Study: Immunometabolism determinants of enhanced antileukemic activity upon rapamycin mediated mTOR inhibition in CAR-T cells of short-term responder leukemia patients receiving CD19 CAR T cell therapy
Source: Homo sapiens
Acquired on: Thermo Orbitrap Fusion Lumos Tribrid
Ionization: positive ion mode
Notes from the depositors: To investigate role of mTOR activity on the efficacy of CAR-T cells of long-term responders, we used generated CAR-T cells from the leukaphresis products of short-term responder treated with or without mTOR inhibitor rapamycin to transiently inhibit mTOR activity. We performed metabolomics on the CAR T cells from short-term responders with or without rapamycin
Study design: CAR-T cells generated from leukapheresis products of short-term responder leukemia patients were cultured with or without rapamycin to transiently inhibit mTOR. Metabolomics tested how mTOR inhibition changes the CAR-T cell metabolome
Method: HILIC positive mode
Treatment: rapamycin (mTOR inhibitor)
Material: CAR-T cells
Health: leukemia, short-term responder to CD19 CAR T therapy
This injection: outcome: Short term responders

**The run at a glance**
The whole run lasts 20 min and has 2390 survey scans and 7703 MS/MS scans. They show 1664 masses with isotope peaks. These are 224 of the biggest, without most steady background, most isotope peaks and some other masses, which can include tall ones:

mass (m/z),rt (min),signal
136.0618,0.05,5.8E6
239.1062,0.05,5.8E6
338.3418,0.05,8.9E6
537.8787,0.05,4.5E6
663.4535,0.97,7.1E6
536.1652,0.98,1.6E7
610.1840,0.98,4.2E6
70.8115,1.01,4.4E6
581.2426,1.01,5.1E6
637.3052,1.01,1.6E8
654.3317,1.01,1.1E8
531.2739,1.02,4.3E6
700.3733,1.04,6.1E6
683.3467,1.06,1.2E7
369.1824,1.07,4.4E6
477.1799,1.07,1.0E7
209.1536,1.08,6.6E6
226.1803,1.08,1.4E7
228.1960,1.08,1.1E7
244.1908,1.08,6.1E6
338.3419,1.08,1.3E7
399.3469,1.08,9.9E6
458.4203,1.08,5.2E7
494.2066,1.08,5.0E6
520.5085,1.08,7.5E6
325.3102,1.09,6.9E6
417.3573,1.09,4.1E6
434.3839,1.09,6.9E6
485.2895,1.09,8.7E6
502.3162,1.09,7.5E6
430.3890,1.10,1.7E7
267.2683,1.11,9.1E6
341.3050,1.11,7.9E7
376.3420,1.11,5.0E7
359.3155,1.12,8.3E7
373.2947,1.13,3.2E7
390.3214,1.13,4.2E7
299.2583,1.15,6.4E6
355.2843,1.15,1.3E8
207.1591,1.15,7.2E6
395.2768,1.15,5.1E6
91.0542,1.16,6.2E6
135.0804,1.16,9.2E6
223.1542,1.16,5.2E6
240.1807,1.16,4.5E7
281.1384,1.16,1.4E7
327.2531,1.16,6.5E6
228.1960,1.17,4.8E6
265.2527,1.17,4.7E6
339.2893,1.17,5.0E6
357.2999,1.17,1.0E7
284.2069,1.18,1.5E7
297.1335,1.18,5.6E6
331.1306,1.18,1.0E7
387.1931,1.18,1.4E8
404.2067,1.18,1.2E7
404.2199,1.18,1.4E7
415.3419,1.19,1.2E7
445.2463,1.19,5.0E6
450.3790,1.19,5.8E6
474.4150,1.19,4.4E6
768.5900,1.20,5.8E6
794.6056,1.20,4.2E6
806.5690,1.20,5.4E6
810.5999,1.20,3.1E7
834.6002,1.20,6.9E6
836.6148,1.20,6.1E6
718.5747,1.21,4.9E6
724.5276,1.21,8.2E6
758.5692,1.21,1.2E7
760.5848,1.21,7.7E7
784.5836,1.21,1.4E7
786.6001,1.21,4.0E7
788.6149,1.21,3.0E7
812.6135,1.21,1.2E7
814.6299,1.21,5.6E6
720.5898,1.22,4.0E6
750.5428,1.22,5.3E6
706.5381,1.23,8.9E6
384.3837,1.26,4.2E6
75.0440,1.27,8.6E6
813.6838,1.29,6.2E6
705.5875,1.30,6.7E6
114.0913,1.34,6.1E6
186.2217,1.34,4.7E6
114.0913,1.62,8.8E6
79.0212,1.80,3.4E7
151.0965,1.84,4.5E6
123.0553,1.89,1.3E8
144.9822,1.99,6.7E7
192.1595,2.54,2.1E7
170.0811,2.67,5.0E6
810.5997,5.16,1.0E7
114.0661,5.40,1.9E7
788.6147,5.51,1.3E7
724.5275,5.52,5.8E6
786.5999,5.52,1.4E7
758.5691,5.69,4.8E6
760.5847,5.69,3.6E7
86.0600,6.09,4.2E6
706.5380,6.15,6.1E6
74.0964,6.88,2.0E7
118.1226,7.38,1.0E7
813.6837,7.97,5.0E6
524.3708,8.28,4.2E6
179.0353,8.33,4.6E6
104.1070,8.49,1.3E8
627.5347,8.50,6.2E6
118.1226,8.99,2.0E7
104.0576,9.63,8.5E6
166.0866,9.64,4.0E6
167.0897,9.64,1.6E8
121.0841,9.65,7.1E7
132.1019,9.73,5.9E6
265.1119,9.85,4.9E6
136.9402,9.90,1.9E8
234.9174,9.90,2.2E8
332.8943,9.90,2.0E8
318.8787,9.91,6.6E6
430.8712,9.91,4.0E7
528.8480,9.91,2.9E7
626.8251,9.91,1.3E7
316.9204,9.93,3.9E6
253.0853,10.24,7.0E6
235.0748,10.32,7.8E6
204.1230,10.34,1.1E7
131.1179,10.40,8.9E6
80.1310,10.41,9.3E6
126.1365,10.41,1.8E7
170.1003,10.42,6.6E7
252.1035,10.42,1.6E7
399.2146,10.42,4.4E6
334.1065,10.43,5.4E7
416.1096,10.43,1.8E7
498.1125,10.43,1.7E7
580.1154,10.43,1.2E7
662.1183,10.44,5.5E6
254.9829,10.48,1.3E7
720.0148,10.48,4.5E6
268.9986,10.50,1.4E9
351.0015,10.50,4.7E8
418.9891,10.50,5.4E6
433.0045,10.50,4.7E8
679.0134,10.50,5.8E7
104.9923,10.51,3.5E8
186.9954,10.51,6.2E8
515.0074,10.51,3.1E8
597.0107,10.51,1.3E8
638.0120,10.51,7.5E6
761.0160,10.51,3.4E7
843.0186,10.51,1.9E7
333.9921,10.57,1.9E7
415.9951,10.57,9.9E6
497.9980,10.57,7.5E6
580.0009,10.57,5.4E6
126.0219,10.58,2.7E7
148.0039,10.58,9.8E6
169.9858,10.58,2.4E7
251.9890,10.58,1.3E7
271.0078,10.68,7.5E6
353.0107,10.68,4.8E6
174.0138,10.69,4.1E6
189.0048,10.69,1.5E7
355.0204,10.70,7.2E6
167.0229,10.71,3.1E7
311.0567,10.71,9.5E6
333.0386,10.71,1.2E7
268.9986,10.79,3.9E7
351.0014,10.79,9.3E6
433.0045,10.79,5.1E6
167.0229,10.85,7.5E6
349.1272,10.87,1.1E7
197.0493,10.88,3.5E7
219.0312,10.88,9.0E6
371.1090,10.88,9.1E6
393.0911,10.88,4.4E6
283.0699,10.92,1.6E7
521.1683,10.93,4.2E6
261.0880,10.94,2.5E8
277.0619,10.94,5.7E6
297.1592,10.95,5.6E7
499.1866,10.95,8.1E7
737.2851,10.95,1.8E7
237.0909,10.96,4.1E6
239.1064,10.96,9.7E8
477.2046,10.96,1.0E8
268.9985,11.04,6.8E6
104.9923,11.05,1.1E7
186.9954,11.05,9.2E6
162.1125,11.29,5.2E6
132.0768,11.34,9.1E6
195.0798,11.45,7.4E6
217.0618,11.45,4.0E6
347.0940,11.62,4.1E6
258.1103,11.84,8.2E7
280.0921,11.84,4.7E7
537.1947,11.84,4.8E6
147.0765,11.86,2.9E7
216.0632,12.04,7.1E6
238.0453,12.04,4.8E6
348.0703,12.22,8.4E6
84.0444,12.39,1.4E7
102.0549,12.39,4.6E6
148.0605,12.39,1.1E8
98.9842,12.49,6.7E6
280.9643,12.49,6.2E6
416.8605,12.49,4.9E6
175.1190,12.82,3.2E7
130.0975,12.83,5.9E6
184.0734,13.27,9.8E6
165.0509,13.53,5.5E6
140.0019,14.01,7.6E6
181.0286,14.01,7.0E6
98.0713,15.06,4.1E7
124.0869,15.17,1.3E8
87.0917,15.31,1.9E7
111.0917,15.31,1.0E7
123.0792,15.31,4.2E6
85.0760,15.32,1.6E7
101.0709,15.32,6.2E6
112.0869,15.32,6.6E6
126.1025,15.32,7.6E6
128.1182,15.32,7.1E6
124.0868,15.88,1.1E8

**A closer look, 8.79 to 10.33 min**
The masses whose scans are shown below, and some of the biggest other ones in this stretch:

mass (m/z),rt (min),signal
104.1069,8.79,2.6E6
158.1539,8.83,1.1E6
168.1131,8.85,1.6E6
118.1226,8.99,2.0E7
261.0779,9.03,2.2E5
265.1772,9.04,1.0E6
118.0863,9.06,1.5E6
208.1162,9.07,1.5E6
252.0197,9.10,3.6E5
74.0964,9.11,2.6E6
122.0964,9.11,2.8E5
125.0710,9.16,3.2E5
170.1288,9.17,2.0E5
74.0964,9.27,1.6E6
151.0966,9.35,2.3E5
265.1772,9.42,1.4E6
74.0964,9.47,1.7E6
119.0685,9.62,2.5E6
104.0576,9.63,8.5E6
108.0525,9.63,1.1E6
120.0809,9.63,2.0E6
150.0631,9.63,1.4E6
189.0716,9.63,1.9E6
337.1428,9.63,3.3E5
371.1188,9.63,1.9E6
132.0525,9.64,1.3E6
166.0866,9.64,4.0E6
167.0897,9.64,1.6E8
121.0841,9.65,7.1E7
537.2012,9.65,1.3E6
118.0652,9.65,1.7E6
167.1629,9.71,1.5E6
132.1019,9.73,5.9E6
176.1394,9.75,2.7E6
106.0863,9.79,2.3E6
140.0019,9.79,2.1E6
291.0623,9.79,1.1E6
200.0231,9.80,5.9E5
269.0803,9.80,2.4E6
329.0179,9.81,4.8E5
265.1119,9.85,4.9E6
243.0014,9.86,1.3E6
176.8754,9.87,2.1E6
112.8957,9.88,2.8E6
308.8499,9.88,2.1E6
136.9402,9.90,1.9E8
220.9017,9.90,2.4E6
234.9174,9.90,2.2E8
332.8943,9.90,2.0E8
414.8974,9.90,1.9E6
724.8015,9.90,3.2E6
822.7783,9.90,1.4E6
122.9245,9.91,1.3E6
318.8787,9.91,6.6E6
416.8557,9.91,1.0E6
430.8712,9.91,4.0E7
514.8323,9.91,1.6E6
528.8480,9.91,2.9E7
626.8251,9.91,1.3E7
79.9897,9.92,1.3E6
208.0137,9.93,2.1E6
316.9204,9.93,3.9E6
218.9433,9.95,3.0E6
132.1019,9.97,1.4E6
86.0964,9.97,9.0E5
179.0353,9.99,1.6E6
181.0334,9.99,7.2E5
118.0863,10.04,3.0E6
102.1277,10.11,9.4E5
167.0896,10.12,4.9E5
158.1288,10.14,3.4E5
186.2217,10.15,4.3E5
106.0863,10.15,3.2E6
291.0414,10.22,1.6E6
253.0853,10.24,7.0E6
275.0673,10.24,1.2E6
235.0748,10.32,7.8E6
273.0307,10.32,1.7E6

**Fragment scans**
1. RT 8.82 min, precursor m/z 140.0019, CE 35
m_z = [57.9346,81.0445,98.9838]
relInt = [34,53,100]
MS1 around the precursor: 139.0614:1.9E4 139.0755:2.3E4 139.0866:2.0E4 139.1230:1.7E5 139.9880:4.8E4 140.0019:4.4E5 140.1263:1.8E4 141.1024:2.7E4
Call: Reads as inorganic or metal-containing ion. This scan alone may not settle the call. (p = 0.78)

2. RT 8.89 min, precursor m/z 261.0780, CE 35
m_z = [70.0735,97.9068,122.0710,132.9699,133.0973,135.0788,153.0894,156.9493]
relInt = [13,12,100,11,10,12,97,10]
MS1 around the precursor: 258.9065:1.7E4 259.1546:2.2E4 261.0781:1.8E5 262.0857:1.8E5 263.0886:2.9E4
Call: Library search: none. No confident formula. Low-mass fragments fit 122.0710 C6H8N3+.

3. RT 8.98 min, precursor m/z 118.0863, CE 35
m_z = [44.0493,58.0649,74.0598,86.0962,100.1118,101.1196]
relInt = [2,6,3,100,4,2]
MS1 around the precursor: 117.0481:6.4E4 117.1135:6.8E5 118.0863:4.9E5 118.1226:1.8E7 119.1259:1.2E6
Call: The ion is C5H12NO2+. The spectrum may be mixed.

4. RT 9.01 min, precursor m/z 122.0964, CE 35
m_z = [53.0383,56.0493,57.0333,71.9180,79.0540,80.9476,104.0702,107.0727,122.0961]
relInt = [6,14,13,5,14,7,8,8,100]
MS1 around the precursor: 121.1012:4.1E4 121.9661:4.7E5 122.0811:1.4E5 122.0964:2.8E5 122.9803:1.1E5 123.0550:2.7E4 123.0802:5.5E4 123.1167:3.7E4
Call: C8H12N+; most likely C8H11N as [M+H]+. No structure assigned. (p = 0.74) The spectrum may be mixed.
Fragment ions: m/z 53.0383 C4H5+ loss of C4H7N; m/z 56.0493 C3H6N+ loss of C5H6; m/z 79.0540 C6H7+ loss of C2H5N; m/z 107.0727 C7H9N+•; m/z 122.0961 C8H12N+ (precursor)
Candidates for C8H11N [M+H]+, with the chance of each: 2,4,6-Trimethylpyridine, Cc1cc(C)nc(C)c1 (0.41); 2,3,6-trimethylpyridine, Cc1ccc(C)c(C)n1 (0.13); not listed (0.46)

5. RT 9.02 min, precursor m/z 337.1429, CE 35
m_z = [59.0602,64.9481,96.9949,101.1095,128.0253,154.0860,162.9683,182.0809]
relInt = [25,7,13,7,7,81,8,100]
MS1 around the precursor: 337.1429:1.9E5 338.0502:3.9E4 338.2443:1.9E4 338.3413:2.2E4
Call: Ion formula probably C13H25N2O6S+. (p = 0.74).
Fragment ions: m/z 59.0602 C2H7N2+; m/z 96.9949 CH5O3S+; m/z 154.0860 C8H12NO2+ loss of C5H13NO4S; m/z 162.9683 C4H3O5S+ loss of C9H22N2O; m/z 182.0809 C9H12NO3+

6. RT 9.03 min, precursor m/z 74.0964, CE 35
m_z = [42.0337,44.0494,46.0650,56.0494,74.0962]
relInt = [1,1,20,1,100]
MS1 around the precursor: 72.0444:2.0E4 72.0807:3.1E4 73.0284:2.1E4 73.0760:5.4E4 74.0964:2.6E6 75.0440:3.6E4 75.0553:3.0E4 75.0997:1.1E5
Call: The ion is C4H12N+. (p = 1.00). Likely class: Organonitrogen compounds. Possibly formed in the source.
Fragment ions: m/z 44.0494 C2H6N+ loss of C2H6; m/z 46.0650 C2H8N+ loss of C2H4; m/z 74.0962 C4H12N+ (precursor)

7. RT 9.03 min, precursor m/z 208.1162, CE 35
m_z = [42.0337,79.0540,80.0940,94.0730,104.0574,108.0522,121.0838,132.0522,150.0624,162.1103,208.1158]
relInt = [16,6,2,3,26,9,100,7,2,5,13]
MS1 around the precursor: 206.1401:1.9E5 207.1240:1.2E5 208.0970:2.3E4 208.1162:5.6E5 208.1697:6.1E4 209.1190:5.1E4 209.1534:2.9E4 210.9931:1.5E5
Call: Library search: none. No confident formula. Low-mass fragments fit 79.0540 C6H7+, 42.0337 C2H4N+.

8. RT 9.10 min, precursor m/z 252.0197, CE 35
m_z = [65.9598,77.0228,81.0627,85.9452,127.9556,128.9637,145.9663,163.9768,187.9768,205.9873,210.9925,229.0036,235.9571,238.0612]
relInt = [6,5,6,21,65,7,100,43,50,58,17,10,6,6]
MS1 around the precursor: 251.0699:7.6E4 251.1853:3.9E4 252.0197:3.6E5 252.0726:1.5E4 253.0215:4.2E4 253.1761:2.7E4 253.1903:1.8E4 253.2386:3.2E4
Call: Reads as inorganic or metal-containing ion. (p = 0.80)

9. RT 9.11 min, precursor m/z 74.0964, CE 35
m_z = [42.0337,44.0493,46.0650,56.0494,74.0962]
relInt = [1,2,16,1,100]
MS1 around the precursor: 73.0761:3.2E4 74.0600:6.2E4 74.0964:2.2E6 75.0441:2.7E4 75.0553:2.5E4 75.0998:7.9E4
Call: The ion is C4H12N+. (p = 1.00). Likely class: Organonitrogen compounds. Possibly formed in the source.
Fragment ions: m/z 44.0493 C2H6N+ loss of C2H6; m/z 46.0650 C2H8N+ loss of C2H4; m/z 74.0962 C4H12N+ (precursor)

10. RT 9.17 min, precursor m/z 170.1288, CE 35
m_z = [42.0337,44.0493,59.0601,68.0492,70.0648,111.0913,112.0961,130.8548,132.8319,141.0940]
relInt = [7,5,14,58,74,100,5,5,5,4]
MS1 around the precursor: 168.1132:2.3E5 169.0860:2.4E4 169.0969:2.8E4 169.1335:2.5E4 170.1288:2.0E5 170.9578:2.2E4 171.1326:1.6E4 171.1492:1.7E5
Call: C8H16N3O+; most likely C8H15N3O as [M+H]+. No structure assigned. (p = 0.84).
Fragment ions: m/z 42.0337 C2H4N+ loss of C6H12N2O; m/z 44.0493 C2H6N+ loss of C6H10N2O; m/z 59.0601 C2H7N2+ loss of C6H9NO; m/z 68.0492 C4H6N+ loss of C4H10N2O; m/z 70.0648 C4H8N+ loss of C4H8N2O; m/z 111.0913 C6H11N2+ loss of C2H5NO

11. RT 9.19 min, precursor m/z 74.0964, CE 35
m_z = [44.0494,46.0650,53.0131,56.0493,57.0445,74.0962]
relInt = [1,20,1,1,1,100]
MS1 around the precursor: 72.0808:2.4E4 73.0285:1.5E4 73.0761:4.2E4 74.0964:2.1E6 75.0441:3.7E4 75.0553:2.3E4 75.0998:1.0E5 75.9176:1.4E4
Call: The ion is C4H12N+. (p = 1.00). Likely class: Organonitrogen compounds. Possibly formed in the source.
Fragment ions: m/z 44.0494 C2H6N+ loss of C2H6; m/z 46.0650 C2H8N+ loss of C2H4; m/z 74.0962 C4H12N+ (precursor)

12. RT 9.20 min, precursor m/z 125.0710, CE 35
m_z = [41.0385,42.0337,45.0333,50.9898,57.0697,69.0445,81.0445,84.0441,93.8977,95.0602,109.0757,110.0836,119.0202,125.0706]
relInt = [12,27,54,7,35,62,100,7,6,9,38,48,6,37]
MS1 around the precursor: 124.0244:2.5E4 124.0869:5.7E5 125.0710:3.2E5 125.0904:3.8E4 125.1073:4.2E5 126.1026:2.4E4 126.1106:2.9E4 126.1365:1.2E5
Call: The ion is C6H9N2O+. (p = 1.00).
Fragment ions: m/z 41.0385 C3H5+ loss of C3H4N2O; m/z 42.0337 C2H4N+ loss of C4H5NO; m/z 45.0333 C2H5O+ loss of C4H4N2; m/z 57.0697 C4H9+ loss of C2N2O; m/z 69.0445 C3H5N2+ loss of C3H4O; m/z 81.0445 C4H5N2+ loss of C2H4O; m/z 84.0441 C4H6NO+ loss of C2H3N; m/z 95.0602 C5H7N2+ loss of CH2O; m/z 125.0706 C6H9N2O+ (precursor)
Candidates for C6H9N2O [M]+, with the chance of each: 2-pyrimidin-1-ium-1-ylethanol, OCC[n+]1cccnc1 (0.11); OCC[n+]1ccncc1 (in silico) (0.07); OCC[n+]1ccccn1 (in silico) (0.05); not listed (0.77)

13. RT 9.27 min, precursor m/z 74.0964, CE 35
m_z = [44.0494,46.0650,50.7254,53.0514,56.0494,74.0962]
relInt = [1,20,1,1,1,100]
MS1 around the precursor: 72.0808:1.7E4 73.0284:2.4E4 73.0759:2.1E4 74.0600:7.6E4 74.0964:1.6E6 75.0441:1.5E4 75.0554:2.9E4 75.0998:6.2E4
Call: The ion is C4H12N+. Possibly formed in the source. (p = 1.00).
Fragment ions: m/z 44.0494 C2H6N+ loss of C2H6; m/z 46.0650 C2H8N+ loss of C2H4; m/z 74.0962 C4H12N+ (precursor)

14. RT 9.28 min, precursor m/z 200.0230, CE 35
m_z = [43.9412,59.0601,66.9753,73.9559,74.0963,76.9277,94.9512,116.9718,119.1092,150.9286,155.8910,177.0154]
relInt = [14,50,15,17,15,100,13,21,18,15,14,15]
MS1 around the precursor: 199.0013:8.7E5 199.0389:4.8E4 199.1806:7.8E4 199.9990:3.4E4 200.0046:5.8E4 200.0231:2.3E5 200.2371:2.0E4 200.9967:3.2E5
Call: Reads as inorganic or metal-containing ion. This scan alone may not settle the call. (p = 0.78)

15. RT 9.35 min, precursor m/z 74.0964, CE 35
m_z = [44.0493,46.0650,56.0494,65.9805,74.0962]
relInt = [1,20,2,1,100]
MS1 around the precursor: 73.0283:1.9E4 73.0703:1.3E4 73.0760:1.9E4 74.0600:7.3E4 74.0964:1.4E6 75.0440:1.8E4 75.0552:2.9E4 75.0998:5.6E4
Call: The ion is C4H12N+. (p = 1.00). Likely class: Organonitrogen compounds. Possibly formed in the source.
Fragment ions: m/z 44.0493 C2H6N+ loss of C2H6; m/z 46.0650 C2H8N+ loss of C2H4; m/z 74.0962 C4H12N+ (precursor)

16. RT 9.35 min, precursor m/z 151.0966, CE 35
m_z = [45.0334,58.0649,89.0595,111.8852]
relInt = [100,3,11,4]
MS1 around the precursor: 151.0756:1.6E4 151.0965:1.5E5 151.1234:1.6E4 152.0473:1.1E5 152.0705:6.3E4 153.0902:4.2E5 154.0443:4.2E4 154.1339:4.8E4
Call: Tentatively Triethylene glycol, OCCOCCOCCO or a related isomer (C6H14O4, [M+H]+). (p = 0.52). Likely class: Organooxygen compounds.
Fragment ions: m/z 45.0334 C2H5O+ loss of C4H10O3; m/z 89.0595 C4H9O2+ loss of C2H6O2
Candidates for C6H14O4 [M+H]+, with the chance of each: Triethylene glycol, OCCOCCOCCO (0.45); not listed (0.55)

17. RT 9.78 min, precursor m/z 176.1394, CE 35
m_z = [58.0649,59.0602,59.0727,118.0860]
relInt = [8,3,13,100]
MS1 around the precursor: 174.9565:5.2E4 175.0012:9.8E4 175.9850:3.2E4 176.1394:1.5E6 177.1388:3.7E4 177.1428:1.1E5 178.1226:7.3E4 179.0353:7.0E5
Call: Ion formula probably C7H18N3O2+. (p = 0.84).
Fragment ions: m/z 58.0649 C3H8N+ loss of C4H10N2O2; m/z 118.0860 C5H12NO2+ loss of C2H6N2

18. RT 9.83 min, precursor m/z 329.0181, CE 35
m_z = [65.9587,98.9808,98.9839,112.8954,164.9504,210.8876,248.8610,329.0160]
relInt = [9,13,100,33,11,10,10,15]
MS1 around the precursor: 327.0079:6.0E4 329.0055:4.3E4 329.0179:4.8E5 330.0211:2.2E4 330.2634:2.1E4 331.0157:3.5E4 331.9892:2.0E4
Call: Reads as inorganic or metal-containing ion. (p = 0.65)

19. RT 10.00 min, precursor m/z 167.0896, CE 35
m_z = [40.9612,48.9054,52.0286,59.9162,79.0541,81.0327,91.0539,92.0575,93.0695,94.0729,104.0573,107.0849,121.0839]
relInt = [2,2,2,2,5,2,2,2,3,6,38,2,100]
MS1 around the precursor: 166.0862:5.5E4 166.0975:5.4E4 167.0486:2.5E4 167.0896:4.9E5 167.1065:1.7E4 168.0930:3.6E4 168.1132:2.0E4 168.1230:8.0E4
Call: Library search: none. No confident formula. Neutral losses: CH2O2 to 121.0839. Low-mass fragments fit 79.0541 C6H7+.

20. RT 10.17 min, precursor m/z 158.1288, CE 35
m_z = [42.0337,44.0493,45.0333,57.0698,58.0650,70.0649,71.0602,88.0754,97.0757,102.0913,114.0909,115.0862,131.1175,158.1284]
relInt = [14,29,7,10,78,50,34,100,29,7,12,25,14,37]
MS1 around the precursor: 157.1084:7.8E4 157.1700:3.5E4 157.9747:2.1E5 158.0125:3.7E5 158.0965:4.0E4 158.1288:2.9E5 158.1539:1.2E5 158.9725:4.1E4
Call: C7H16N3O+; most likely C7H15N3O as [M+H]+. No structure assigned. (p = 0.89) The spectrum may be mixed.
Fragment ions: m/z 42.0337 C2H4N+ loss of C5H12N2O; m/z 44.0493 C2H6N+ loss of C5H10N2O; m/z 45.0333 C2H5O+ loss of C5H11N3; m/z 57.0698 C4H9+ loss of C3H7N3O; m/z 58.0650 C3H8N+ loss of C4H8N2O; m/z 70.0649 C4H8N+ loss of C3H8N2O; m/z 71.0602 C3H7N2+ loss of C4H9NO; m/z 88.0754 C4H10NO+ loss of C3H6N2; m/z 97.0757 C5H9N2+ loss of C2H7NO; m/z 102.0913 C5H12NO+ loss of C2H4N2; m/z 114.0909 C6H12NO+ loss of CH4N2; m/z 115.0862 C5H11N2O+ loss of C2H5N; m/z 131.1175 C6H15N2O+ loss of HCN; m/z 158.1284 C7H16N3O+ (precursor)

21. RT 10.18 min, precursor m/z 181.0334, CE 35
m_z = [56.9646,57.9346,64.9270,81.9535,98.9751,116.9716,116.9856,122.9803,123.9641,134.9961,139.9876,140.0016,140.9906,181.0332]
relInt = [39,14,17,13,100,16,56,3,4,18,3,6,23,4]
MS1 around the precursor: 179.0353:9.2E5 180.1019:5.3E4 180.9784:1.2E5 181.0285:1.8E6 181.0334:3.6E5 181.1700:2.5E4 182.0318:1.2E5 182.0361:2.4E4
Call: Reads as inorganic or metal-containing ion. (p = 0.80) The spectrum may be mixed.

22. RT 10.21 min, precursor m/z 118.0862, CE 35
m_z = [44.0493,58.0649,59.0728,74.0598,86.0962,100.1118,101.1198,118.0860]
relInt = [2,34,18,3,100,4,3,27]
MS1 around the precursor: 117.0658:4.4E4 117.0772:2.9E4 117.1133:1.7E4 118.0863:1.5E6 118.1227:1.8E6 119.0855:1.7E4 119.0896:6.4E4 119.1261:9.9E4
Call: The ion is C5H12NO2+. The spectrum may be mixed.

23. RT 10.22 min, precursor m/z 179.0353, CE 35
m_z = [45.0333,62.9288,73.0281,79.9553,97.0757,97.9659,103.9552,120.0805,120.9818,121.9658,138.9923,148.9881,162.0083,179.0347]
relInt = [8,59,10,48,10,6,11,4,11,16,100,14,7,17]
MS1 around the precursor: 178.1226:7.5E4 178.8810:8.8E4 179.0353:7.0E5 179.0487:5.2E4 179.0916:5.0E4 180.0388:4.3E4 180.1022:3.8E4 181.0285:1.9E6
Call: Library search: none. No confident formula. Low-mass fragments fit 73.0281 C3H5O2+, 45.0333 C2H5O+.

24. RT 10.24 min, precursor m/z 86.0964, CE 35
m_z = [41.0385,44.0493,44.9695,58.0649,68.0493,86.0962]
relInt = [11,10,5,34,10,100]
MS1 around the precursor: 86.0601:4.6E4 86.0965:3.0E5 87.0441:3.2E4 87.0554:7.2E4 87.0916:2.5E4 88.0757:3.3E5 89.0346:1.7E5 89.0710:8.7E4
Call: C5H12N+; most likely C5H11N as [M+H]+. No structure assigned. (p = 0.83).
Fragment ions: m/z 41.0385 C3H5+ loss of C2H7N; m/z 44.0493 C2H6N+ loss of C3H6; m/z 58.0649 C3H8N+ loss of C2H4; m/z 86.0962 C5H12N+ (precursor)

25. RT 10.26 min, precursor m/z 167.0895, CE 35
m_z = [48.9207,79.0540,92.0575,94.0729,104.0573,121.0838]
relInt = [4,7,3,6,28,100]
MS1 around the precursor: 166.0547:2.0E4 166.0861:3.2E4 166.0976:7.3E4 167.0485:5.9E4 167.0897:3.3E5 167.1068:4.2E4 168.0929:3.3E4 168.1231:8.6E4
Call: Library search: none. No confident formula. Neutral losses: CH2O2 to 121.0838. Low-mass fragments fit 79.0540 C6H7+.

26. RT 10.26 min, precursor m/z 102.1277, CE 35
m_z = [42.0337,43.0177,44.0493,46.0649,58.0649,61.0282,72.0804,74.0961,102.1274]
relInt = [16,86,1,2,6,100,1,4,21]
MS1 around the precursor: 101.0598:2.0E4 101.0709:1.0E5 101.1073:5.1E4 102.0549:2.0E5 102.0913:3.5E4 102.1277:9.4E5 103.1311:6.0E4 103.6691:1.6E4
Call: The ion is C6H16N+. Much of the strong signal is not assigned to this ion.

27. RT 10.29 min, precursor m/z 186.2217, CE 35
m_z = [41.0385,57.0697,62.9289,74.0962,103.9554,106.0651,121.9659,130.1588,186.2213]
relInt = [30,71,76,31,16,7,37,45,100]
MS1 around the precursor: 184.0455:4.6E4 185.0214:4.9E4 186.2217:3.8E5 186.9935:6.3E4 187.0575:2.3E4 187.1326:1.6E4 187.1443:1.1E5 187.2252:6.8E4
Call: The ion is C12H28N+. (p = 1.00). Likely class: Organonitrogen compounds.
Fragment ions: m/z 41.0385 C3H5+; m/z 57.0697 C4H9+ loss of C8H19N; m/z 74.0962 C4H12N+ loss of C8H16; m/z 130.1588 C8H20N+ loss of C4H8; m/z 186.2213 C12H28N+ (precursor)

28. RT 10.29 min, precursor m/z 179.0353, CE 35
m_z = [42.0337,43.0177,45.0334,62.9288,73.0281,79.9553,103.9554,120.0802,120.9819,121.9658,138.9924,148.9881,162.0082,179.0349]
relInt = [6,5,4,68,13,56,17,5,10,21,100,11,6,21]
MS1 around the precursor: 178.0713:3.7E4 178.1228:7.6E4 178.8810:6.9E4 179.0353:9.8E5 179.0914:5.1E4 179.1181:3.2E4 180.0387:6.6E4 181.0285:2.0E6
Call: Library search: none. No confident formula. Low-mass fragments fit 73.0281 C3H5O2+.

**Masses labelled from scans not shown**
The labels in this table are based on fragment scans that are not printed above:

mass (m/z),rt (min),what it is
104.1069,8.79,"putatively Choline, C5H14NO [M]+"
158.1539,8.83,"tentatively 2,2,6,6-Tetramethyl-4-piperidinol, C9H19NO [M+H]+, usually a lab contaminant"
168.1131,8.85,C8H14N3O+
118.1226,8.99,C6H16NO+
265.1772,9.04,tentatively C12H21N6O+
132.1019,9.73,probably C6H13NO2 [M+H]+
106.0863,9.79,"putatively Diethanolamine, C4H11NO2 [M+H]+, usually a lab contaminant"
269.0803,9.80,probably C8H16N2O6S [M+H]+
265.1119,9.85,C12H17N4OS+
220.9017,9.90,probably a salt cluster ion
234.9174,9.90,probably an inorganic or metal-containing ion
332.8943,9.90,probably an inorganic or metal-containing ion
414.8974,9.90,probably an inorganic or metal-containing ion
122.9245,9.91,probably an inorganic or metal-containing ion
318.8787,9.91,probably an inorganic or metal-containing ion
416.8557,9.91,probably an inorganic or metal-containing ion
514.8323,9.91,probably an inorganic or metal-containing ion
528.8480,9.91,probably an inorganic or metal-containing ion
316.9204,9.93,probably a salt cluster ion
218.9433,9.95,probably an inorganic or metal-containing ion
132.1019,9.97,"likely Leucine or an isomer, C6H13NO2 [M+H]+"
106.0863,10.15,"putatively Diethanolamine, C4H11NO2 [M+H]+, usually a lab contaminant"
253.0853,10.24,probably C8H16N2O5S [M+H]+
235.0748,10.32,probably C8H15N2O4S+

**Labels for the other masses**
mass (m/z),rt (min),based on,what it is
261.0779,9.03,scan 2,not assigned
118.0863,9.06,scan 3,probably C5H12NO2+ (the spectrum may be mixed)
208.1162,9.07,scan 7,not assigned
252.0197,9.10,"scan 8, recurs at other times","probably an inorganic or metal-containing ion (perhaps background, or a peak's tail)"
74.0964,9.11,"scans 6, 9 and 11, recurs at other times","C4H12N+ (perhaps background, or a peak's tail)"
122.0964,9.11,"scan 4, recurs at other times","probably C8H11N [M+H]+ (the spectrum may be mixed) (perhaps background, or a peak's tail)"
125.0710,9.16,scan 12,C6H9N2O+
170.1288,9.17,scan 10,probably C8H15N3O [M+H]+
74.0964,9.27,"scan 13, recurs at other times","C4H12N+ (perhaps background, or a peak's tail)"
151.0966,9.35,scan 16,"tentatively Triethylene glycol or an isomer, C6H14O4 [M+H]+, usually a lab contaminant"
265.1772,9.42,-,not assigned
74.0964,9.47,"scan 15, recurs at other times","C4H12N+ (perhaps background, or a peak's tail)"
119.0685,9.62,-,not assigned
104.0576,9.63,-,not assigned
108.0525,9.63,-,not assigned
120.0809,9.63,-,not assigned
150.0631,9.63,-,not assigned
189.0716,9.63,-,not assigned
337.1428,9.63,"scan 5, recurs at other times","tentatively C13H25N2O6S+ (perhaps background, or a peak's tail)"
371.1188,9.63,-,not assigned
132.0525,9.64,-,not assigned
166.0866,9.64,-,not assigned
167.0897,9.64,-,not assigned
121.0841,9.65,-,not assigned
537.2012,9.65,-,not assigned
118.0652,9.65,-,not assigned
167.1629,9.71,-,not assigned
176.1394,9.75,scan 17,tentatively C7H18N3O2+
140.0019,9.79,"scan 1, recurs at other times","probably an inorganic or metal-containing ion (perhaps background, or a peak's tail)"
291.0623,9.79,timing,probably [M+Na]+ of the molecule that gives 269.0803 (C8H16N2O6S)
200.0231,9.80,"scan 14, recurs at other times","probably an inorganic or metal-containing ion (perhaps background, or a peak's tail)"
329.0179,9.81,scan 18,probably an inorganic or metal-containing ion
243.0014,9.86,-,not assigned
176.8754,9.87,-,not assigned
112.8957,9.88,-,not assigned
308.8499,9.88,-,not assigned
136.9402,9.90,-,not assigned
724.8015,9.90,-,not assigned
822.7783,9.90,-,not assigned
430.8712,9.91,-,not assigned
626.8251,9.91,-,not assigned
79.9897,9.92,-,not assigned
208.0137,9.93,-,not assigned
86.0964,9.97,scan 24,probably C5H11N [M+H]+
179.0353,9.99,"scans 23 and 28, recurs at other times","not assigned (perhaps background, or a peak's tail)"
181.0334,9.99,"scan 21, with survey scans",probably an isotope peak of 179.0353
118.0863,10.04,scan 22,probably C5H12NO2+ (the spectrum may be mixed)
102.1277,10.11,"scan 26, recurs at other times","probably C6H16N+ (the spectrum may be mixed) (perhaps background, or a peak's tail)"
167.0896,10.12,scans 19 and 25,not assigned
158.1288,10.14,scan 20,probably C7H15N3O [M+H]+ (the spectrum may be mixed)
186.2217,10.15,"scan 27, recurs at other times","C12H28N+ (perhaps background, or a peak's tail)"
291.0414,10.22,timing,probably [M+K]+ of the molecule that gives 253.0853 (C8H16N2O5S)
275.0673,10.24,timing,probably [M+Na]+ of the molecule that gives 253.0853 (C8H16N2O5S)
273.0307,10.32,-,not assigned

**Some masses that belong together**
- At 9.80 min, 2 masses probably come from one molecule, C8H16N2O6S: 269.0803 [M+H]+ and 291.0623 [M+Na]+.
- At 10.24 min, 3 masses probably come from one molecule, C8H16N2O5S: 253.0853 [M+H]+, 275.0673 [M+Na]+ and 291.0414 [M+K]+.